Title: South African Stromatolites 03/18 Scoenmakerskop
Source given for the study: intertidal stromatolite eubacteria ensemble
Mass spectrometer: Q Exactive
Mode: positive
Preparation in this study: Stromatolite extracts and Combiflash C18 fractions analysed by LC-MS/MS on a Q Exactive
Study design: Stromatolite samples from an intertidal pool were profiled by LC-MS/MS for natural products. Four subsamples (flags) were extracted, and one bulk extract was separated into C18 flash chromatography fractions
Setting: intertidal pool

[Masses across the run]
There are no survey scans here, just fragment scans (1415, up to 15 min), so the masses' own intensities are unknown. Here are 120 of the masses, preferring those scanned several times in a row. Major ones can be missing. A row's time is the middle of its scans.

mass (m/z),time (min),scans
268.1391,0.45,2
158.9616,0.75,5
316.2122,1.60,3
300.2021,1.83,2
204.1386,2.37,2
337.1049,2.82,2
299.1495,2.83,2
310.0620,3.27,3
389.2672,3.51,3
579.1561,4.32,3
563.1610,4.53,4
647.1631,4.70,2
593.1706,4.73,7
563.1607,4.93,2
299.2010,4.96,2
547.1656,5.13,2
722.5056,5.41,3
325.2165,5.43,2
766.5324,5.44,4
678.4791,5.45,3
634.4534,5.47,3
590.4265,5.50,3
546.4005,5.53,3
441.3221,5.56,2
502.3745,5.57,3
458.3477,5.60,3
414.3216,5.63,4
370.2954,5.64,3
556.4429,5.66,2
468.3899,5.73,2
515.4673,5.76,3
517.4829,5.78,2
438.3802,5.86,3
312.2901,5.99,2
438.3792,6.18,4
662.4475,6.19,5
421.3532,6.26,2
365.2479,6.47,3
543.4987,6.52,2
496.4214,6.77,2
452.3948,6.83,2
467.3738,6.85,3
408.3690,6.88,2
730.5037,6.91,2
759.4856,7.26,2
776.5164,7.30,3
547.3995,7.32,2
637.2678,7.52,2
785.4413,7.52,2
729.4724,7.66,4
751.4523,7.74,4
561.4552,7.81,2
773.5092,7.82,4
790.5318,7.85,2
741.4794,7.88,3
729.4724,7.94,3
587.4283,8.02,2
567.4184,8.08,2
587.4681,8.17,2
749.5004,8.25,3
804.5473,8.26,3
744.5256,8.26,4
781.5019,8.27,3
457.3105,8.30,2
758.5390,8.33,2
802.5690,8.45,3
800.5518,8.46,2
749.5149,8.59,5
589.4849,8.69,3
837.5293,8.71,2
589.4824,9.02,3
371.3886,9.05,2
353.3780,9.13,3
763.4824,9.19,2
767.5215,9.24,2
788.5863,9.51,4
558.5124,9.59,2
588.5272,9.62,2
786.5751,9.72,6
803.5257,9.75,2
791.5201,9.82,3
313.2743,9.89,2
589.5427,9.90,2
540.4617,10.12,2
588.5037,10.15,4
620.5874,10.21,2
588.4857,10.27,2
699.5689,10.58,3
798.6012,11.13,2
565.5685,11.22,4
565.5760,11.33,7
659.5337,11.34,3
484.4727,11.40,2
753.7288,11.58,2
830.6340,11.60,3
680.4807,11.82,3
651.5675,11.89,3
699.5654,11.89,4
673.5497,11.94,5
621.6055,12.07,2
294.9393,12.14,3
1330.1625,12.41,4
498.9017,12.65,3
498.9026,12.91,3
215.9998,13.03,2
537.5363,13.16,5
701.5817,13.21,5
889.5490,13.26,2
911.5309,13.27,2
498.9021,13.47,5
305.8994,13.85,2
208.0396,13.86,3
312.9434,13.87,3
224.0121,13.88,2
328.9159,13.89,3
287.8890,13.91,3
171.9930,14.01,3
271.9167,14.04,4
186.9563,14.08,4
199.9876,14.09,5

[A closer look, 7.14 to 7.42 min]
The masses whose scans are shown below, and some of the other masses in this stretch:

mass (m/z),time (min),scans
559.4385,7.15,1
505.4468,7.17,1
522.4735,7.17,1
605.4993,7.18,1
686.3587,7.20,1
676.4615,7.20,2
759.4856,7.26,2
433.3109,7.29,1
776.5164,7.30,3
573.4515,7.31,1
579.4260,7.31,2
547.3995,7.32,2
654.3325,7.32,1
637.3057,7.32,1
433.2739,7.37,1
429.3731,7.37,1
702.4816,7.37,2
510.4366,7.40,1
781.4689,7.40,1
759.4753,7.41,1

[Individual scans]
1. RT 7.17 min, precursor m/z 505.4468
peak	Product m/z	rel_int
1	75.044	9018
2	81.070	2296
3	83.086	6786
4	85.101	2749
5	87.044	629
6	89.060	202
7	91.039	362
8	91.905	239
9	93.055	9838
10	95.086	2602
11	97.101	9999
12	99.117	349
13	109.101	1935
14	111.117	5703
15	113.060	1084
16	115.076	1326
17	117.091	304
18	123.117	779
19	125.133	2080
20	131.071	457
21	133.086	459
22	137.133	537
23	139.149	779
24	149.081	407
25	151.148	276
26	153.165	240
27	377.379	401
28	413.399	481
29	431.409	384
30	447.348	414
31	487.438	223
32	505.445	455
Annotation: Ion formula C29H61O6+; adduct and structure open. This ion alone may not settle the call.
Peaks:
  75.044 C3H7O2+
  81.070 C6H9+
  83.086 C6H11+
  85.101 C6H13+
  87.044 C4H7O2+
  93.055 C3H9O3+
  95.086 C7H11+
  97.101 C7H13+
  109.101 C8H13+
  111.117 C8H15+
  113.060 C6H9O2+
  115.076 C6H11O2+
  123.117 C9H15+
  125.133 C9H17+
  131.071 C6H11O3+
  137.133 C10H17+
  139.149 C10H19+
  149.081 C6H13O4+
  377.379 C26H49O+
  413.399 C26H53O3+ (C3H8O3 lost)
  505.445 C29H61O6+ precursor

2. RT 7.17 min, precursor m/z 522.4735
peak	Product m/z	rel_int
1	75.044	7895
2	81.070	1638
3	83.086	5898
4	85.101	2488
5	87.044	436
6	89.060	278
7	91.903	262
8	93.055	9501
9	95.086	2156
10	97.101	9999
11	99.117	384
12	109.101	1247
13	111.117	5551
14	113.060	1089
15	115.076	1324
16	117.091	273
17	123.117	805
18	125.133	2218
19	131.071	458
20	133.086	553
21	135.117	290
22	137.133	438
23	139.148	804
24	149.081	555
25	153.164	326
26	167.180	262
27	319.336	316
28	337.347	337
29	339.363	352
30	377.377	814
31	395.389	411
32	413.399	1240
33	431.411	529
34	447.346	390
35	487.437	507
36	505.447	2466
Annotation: C29H64NO6+; most likely C29H60O6 as [M+NH4]+. No structure assigned.
Peaks:
  75.044 C3H7O2+
  81.070 C6H9+
  83.086 C6H11+
  85.101 C6H13+
  87.044 C4H7O2+
  93.055 C3H9O3+
  95.086 C7H11+
  97.101 C7H13+
  109.101 C8H13+
  111.117 C8H15+
  113.060 C6H9O2+
  115.076 C6H11O2+
  123.117 C9H15+
  125.133 C9H17+
  131.071 C6H11O3+
  137.133 C10H17+
  139.148 C10H19+
  149.081 C6H13O4+
  377.377 C26H49O+
  395.389 C26H51O2+
  413.399 C26H53O3+
  431.411 C26H55O4+ (C3H9NO2 lost)
  487.437 C29H59O5+ (H2O + NH3 lost)
  505.447 C29H61O6+ (NH3 lost)

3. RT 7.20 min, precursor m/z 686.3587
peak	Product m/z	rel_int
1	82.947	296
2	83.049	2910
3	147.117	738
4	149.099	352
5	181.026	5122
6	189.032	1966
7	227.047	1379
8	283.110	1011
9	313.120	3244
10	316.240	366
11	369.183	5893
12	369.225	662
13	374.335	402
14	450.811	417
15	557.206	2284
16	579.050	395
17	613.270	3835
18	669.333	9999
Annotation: C34H58NO9P2+; most likely C34H54O9P2 as [M+NH4]+. No structure assigned.
Peaks:
  83.049 C5H7O+
  147.117 C11H15+
  181.026 C5H10O5P+
  189.032 C7H10O4P+
  227.047 C10H12O4P+
  283.110 C14H20O4P+
  313.120 C15H22O5P+
  369.183 C19H30O5P+
  557.206 C26H39O9P2+
  613.270 C30H47O9P2+ (C4H11N lost)
  669.333 C34H55O9P2+ (NH3 lost)

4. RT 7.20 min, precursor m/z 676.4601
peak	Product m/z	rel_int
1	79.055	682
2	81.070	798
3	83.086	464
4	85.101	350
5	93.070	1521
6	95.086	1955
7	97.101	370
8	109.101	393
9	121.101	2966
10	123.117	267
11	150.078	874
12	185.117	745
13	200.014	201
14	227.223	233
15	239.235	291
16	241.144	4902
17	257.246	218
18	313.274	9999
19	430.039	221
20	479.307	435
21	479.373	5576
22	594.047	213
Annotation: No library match. No formula scored well. Small ions: 150.078 C6H8N5+, 121.101 C9H13+, 95.086 C7H11+, 93.070 C7H9+, 81.070 C6H9+, 79.055 C6H7+.

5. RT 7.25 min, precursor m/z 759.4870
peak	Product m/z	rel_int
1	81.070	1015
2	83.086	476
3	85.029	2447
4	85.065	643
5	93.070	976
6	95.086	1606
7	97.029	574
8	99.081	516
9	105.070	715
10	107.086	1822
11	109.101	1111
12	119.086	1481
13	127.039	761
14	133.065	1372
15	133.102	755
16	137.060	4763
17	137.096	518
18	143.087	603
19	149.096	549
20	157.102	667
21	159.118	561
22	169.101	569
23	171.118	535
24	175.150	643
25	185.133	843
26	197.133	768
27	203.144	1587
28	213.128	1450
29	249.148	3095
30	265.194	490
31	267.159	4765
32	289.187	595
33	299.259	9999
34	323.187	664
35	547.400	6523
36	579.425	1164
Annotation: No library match. Candidate ion formulas, none certain: C40H71O13+, score 0.15. Losses from the precursor: C6H12O6 to 579.425. Small ions: 169.101 C13H13+, 157.102 C12H13+, 149.096 C10H13O+, 137.060 C8H9O2+, 133.102 C10H13+, 127.039 C6H7O3+, 119.086 C9H11+, 109.101 C8H13+, 107.086 C8H11+, 105.070 C8H9+, 99.081 C6H11O+, 97.029 C5H5O2+, 95.086 C7H11+, 93.070 C7H9+, 85.065 C5H9O+, 85.029 C4H5O2+, 81.070 C6H9+.

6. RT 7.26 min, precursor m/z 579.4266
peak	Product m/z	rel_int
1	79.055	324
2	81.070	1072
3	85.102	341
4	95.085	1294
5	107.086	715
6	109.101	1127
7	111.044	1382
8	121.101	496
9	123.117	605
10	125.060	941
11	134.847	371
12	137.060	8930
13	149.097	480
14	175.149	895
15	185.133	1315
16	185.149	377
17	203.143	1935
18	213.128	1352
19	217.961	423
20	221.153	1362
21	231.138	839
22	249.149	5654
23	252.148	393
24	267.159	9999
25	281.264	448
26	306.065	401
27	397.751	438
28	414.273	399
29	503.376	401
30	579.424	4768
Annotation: Ion formula C34H59O7+; adduct and structure open.
Peaks:
  81.070 C6H9+
  95.085 C7H11+
  107.086 C8H11+
  109.101 C8H13+
  111.044 C6H7O2+
  121.101 C9H13+
  123.117 C9H15+
  125.060 C7H9O2+
  137.060 C8H9O2+
  149.097 C10H13O+
  175.149 C13H19+
  185.133 C14H17+
  203.143 C14H19O+
  213.128 C15H17O+
  221.153 C14H21O2+
  231.138 C15H19O2+
  249.149 C15H21O3+
  267.159 C15H23O4+
  579.424 C34H59O7+ precursor

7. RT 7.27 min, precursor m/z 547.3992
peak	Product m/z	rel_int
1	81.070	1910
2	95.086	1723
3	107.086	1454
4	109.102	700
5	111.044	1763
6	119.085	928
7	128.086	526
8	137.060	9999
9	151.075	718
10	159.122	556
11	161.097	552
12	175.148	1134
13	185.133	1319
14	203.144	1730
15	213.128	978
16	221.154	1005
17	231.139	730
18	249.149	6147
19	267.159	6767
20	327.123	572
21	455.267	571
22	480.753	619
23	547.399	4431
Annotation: Tentative composition C33H55O6+.
Peaks:
  81.070 C6H9+
  95.086 C7H11+
  107.086 C8H11+
  109.102 C8H13+
  111.044 C6H7O2+
  119.085 C9H11+
  137.060 C8H9O2+
  151.075 C9H11O2+
  161.097 C11H13O+
  175.148 C13H19+
  185.133 C14H17+
  203.144 C14H19O+
  213.128 C15H17O+
  221.154 C14H21O2+
  231.139 C15H19O2+
  249.149 C15H21O3+
  267.159 C15H23O4+
  547.399 C33H55O6+ precursor

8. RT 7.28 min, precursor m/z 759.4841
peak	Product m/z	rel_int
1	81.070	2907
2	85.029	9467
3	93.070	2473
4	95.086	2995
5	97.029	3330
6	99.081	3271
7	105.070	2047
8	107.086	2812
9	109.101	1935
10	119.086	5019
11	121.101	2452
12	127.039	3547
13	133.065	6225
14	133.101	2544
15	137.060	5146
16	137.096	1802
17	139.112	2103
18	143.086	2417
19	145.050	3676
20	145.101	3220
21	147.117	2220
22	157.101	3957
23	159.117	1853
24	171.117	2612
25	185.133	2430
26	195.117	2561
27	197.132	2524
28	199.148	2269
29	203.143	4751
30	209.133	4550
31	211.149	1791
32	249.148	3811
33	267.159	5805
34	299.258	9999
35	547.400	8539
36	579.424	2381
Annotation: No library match. Candidate ion formulas, none certain: C47H67O8+, score 0.74. If right, neutral C47H66O8, [M+H]+. Under C47H67O8+: assigned product ions: 547.400 C33H55O6+, 299.258 C18H35O3+, 267.159 C15H23O4+, 211.149 C16H19+, 209.133 C16H17+, 203.143 C14H19O+, 199.148 C15H19+, 197.132 C15H17+, 195.117 C15H15+, 185.133 C14H17+, 171.117 C13H15+, 159.117 C12H15+, 157.101 C12H13+, 147.117 C11H15+, 145.101 C11H13+, 145.050 C6H9O4+, 143.086 C11H11+, 139.112 C9H15O+, 137.096 C9H13O+, 137.060 C8H9O2+, 133.101 C10H13+, 133.065 C9H9O+, 127.039 C6H7O3+, 121.101 C9H13+, 119.086 C9H11+, 109.101 C8H13+, 107.086 C8H11+, 105.070 C8H9+, 99.081 C6H11O+, 97.029 C5H5O2+, 95.086 C7H11+, 93.070 C7H9+, 85.029 C4H5O2+, 81.070 C6H9+.

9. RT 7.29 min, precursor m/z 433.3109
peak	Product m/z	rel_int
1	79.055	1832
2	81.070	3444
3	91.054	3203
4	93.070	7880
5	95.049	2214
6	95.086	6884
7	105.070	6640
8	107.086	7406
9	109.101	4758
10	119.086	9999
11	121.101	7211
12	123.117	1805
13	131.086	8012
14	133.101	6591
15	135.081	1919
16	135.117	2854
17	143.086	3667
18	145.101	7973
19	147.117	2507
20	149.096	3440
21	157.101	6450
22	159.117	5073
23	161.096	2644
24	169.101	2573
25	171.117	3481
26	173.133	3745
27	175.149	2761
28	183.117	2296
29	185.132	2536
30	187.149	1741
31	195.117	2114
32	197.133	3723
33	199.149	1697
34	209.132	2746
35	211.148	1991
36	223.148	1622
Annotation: Ion formula C30H41O2+; adduct and structure open.
Peaks:
  79.055 C6H7+
  81.070 C6H9+
  91.054 C7H7+
  93.070 C7H9+
  95.049 C6H7O+
  95.086 C7H11+
  105.070 C8H9+
  107.086 C8H11+
  109.101 C8H13+
  119.086 C9H11+
  121.101 C9H13+
  123.117 C9H15+
  131.086 C10H11+
  133.101 C10H13+
  135.081 C9H11O+
  135.117 C10H15+
  143.086 C11H11+
  145.101 C11H13+
  147.117 C11H15+
  149.096 C10H13O+
  157.101 C12H13+
  159.117 C12H15+
  161.096 C11H13O+
  169.101 C13H13+
  171.117 C13H15+
  173.133 C13H17+
  175.149 C13H19+
  183.117 C14H15+
  185.132 C14H17+
  187.149 C14H19+
  195.117 C15H15+
  197.133 C15H17+
  199.149 C15H19+
  209.132 C16H17+
  211.148 C16H19+
  223.148 C17H19+

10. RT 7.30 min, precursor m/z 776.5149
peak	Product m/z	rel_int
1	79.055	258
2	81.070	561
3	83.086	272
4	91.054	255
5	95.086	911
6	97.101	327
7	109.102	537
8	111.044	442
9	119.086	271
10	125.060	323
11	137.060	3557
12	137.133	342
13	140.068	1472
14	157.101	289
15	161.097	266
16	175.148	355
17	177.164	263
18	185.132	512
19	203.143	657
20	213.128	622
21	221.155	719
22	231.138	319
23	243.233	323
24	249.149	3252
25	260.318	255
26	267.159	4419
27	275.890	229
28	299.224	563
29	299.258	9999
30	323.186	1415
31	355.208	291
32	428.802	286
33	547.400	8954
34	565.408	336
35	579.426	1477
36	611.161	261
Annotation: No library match. No formula scored well. Small ions: 109.102 C8H13+, 95.086 C7H11+, 81.070 C6H9+.

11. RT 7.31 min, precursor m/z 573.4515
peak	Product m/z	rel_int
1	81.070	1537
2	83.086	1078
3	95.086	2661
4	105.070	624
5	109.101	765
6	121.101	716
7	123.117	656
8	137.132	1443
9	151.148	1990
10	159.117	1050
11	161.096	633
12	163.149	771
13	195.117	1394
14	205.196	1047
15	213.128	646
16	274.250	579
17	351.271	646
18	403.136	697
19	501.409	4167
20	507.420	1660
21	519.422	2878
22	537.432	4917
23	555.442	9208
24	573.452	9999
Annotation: Ion formula C36H61O5+; adduct and structure open.
Peaks:
  81.070 C6H9+
  83.086 C6H11+
  95.086 C7H11+
  105.070 C8H9+
  109.101 C8H13+
  121.101 C9H13+
  123.117 C9H15+
  137.132 C10H17+
  151.148 C11H19+
  159.117 C12H15+
  161.096 C11H13O+
  195.117 C15H15+
  205.196 C15H25+
  213.128 C15H17O+
  501.409 C36H53O+
  507.420 C35H55O2+
  519.422 C36H55O2+ (3 H2O lost)
  537.432 C36H57O3+ (2 H2O lost)
  555.442 C36H59O4+ (H2O lost)
  573.452 C36H61O5+ precursor

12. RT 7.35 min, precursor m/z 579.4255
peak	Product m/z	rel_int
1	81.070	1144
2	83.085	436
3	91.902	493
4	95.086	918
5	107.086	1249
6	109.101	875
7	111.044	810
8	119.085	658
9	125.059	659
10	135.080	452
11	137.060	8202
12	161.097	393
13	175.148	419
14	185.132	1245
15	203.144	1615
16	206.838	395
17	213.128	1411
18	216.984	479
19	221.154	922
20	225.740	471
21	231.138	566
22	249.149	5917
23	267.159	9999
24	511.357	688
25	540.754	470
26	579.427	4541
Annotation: C34H59O7+; most likely C34H58O7 as [M+H]+. No structure assigned.
Peaks:
  81.070 C6H9+
  83.085 C6H11+
  95.086 C7H11+
  107.086 C8H11+
  109.101 C8H13+
  111.044 C6H7O2+
  119.085 C9H11+
  125.059 C7H9O2+
  135.080 C9H11O+
  137.060 C8H9O2+
  175.148 C13H19+
  185.132 C14H17+
  203.144 C14H19O+
  213.128 C15H17O+
  221.154 C14H21O2+
  231.138 C15H19O2+
  249.149 C15H21O3+
  267.159 C15H23O4+
  579.427 C34H59O7+ precursor

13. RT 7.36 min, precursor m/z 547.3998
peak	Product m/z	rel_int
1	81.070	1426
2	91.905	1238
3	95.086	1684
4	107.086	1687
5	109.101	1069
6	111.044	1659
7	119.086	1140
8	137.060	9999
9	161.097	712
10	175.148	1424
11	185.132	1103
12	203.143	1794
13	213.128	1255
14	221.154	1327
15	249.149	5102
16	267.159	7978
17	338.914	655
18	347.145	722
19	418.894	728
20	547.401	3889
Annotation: Tentative composition C33H55O6+.
Peaks:
  81.070 C6H9+
  95.086 C7H11+
  107.086 C8H11+
  109.101 C8H13+
  111.044 C6H7O2+
  119.086 C9H11+
  137.060 C8H9O2+
  161.097 C11H13O+
  175.148 C13H19+
  185.132 C14H17+
  203.143 C14H19O+
  213.128 C15H17O+
  221.154 C14H21O2+
  249.149 C15H21O3+
  267.159 C15H23O4+
  547.401 C33H55O6+ precursor

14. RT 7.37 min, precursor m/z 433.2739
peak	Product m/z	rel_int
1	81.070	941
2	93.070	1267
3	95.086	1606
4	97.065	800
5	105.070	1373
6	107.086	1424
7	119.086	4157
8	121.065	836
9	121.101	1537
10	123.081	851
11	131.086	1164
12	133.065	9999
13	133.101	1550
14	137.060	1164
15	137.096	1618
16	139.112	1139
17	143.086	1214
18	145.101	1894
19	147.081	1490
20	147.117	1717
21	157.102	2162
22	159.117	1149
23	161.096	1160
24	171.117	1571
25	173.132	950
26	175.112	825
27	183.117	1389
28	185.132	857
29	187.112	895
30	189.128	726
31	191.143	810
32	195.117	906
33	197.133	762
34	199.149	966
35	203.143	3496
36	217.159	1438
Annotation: C29H37O3+; most likely C29H36O3 as [M+H]+. No structure assigned.
Peaks:
  81.070 C6H9+
  93.070 C7H9+
  95.086 C7H11+
  97.065 C6H9O+
  105.070 C8H9+
  107.086 C8H11+
  119.086 C9H11+
  121.065 C8H9O+
  121.101 C9H13+
  123.081 C8H11O+
  131.086 C10H11+
  133.065 C9H9O+
  133.101 C10H13+
  137.060 C8H9O2+
  137.096 C9H13O+
  139.112 C9H15O+
  143.086 C11H11+
  145.101 C11H13+
  147.081 C10H11O+
  147.117 C11H15+
  157.102 C12H13+
  159.117 C12H15+
  161.096 C11H13O+
  171.117 C13H15+
  173.132 C13H17+
  175.112 C12H15O+
  183.117 C14H15+
  185.132 C14H17+
  187.112 C13H15O+
  189.128 C13H17O+
  191.143 C13H19O+
  195.117 C15H15+
  197.133 C15H17+
  199.149 C15H19+
  203.143 C14H19O+
  217.159 C15H21O+

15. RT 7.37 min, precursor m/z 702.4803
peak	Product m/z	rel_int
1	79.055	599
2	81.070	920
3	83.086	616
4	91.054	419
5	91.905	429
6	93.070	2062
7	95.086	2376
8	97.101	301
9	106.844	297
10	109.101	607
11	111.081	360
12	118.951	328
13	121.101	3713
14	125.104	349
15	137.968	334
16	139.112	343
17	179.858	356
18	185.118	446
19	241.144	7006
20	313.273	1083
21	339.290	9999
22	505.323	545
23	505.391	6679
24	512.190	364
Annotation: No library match. Candidate ion formulas, none certain: C37H68NO11+, score 0.67. If right, neutral C37H64O11, [M+NH4]+. Under C37H68NO11+: assigned product ions: 505.391 C31H53O5+, 339.290 C21H39O3+, 313.273 C19H37O3+, 241.144 C13H21O4+, 185.118 C10H17O3+, 121.101 C9H13+, 109.101 C8H13+, 95.086 C7H11+, 93.070 C7H9+, 91.054 C7H7+, 83.086 C6H11+, 81.070 C6H9+, 79.055 C6H7+.

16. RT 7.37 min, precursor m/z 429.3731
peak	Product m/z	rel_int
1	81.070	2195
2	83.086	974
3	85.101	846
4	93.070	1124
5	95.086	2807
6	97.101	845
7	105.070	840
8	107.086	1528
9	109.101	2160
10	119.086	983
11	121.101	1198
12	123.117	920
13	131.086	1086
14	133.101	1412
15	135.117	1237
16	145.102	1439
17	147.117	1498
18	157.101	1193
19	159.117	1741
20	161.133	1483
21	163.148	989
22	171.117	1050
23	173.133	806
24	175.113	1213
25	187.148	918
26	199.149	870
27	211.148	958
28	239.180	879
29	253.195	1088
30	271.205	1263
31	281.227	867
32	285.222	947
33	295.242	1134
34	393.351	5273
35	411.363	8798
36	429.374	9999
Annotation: C29H49O2+; most likely C29H48O2 as [M+H]+. No structure assigned. Class: Steroids and steroid derivatives.
Peaks:
  81.070 C6H9+
  83.086 C6H11+
  85.101 C6H13+
  93.070 C7H9+
  95.086 C7H11+
  97.101 C7H13+
  105.070 C8H9+
  107.086 C8H11+
  109.101 C8H13+
  119.086 C9H11+
  121.101 C9H13+
  123.117 C9H15+
  131.086 C10H11+
  133.101 C10H13+
  135.117 C10H15+
  145.102 C11H13+
  147.117 C11H15+
  157.101 C12H13+
  159.117 C12H15+
  161.133 C12H17+
  163.148 C12H19+
  171.117 C13H15+
  173.133 C13H17+
  175.113 C12H15O+
  187.148 C14H19+
  199.149 C15H19+
  211.148 C16H19+
  271.205 C19H27O+
  285.222 C20H29O+
  393.351 C29H45+ (2 H2O lost)
  411.363 C29H47O+ (H2O lost)
  429.374 C29H49O2+ precursor
Candidates for C29H48O2 [M+H]+, with the chance of each:
  6alpha-hydroxystigmast-4-en-3-one, CCC(CCC(C)C1CCC2C3CC(O)C4=CC(=O)CCC4(C)C3CCC12C)C(C)C 0.12
  CCC(CCC(C)C1CCC2C3C(=O)C=C4CC(O)CCC4(C)C3CCC12C)C(C)C 0.08
  something else 0.80

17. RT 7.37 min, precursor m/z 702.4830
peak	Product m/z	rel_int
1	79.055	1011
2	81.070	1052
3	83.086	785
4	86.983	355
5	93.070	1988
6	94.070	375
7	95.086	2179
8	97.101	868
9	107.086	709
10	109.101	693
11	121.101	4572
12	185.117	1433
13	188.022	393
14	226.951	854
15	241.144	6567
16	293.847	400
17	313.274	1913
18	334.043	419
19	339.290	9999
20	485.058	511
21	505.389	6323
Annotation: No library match. No formula scored well. Small ions: 121.101 C9H13+, 109.101 C8H13+, 107.086 C8H11+, 97.101 C7H13+, 95.086 C7H11+, 93.070 C7H9+, 83.086 C6H11+, 81.070 C6H9+, 79.055 C6H7+.

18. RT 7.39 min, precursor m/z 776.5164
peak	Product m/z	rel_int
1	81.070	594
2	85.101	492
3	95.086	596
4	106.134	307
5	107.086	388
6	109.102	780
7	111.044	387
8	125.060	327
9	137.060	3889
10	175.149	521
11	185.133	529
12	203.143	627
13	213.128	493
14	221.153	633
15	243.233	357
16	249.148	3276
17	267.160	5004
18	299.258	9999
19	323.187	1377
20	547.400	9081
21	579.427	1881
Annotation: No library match. No formula scored well. Small ions: 109.102 C8H13+, 95.086 C7H11+, 81.070 C6H9+.

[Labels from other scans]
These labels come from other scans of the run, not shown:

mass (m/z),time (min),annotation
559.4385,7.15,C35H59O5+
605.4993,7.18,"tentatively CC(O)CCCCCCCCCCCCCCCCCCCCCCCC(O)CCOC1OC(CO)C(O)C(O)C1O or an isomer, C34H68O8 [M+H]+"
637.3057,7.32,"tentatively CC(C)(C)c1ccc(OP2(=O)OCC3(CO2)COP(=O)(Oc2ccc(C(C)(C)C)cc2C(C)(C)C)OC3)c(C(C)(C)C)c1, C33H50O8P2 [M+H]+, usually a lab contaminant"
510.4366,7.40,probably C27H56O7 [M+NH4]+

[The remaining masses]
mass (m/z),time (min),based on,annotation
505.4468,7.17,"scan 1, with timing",probably [M+H]+ of the molecule that gives 522.4735 (C29H60O6)
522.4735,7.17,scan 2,probably C29H60O6 [M+NH4]+
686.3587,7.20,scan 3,probably C34H54O9P2 [M+NH4]+
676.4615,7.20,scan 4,unknown
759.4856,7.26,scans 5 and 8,unknown
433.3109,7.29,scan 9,C30H41O2+
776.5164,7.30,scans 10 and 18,unknown
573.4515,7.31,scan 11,C36H61O5+
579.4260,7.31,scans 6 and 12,probably C34H58O7 [M+H]+
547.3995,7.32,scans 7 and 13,tentatively C33H55O6+
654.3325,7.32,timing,"probably [M+NH4]+ of the molecule that gives 637.3057 (C33H50O8P2), usually a lab contaminant"
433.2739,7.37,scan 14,probably C29H36O3 [M+H]+
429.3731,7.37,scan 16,probably C29H48O2 [M+H]+
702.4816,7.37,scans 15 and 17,unknown
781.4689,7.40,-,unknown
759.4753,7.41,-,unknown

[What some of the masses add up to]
- At 7.17 min, 2 masses probably come from one molecule, C29H60O6: 522.4735 [M+NH4]+ and 505.4468 [M+H]+.
- At 7.32 min, 2 masses probably come from one molecule, tentatively CC(C)(C)c1ccc(OP2(=O)OCC3(CO2)COP(=O)(Oc2ccc(C(C)(C)C)cc2C(C)(C)C)OC3)c(C(C)(C)C)c1 (C33H50O8P2), usually a lab contaminant: 637.3057 [M+H]+ and 654.3325 [M+NH4]+.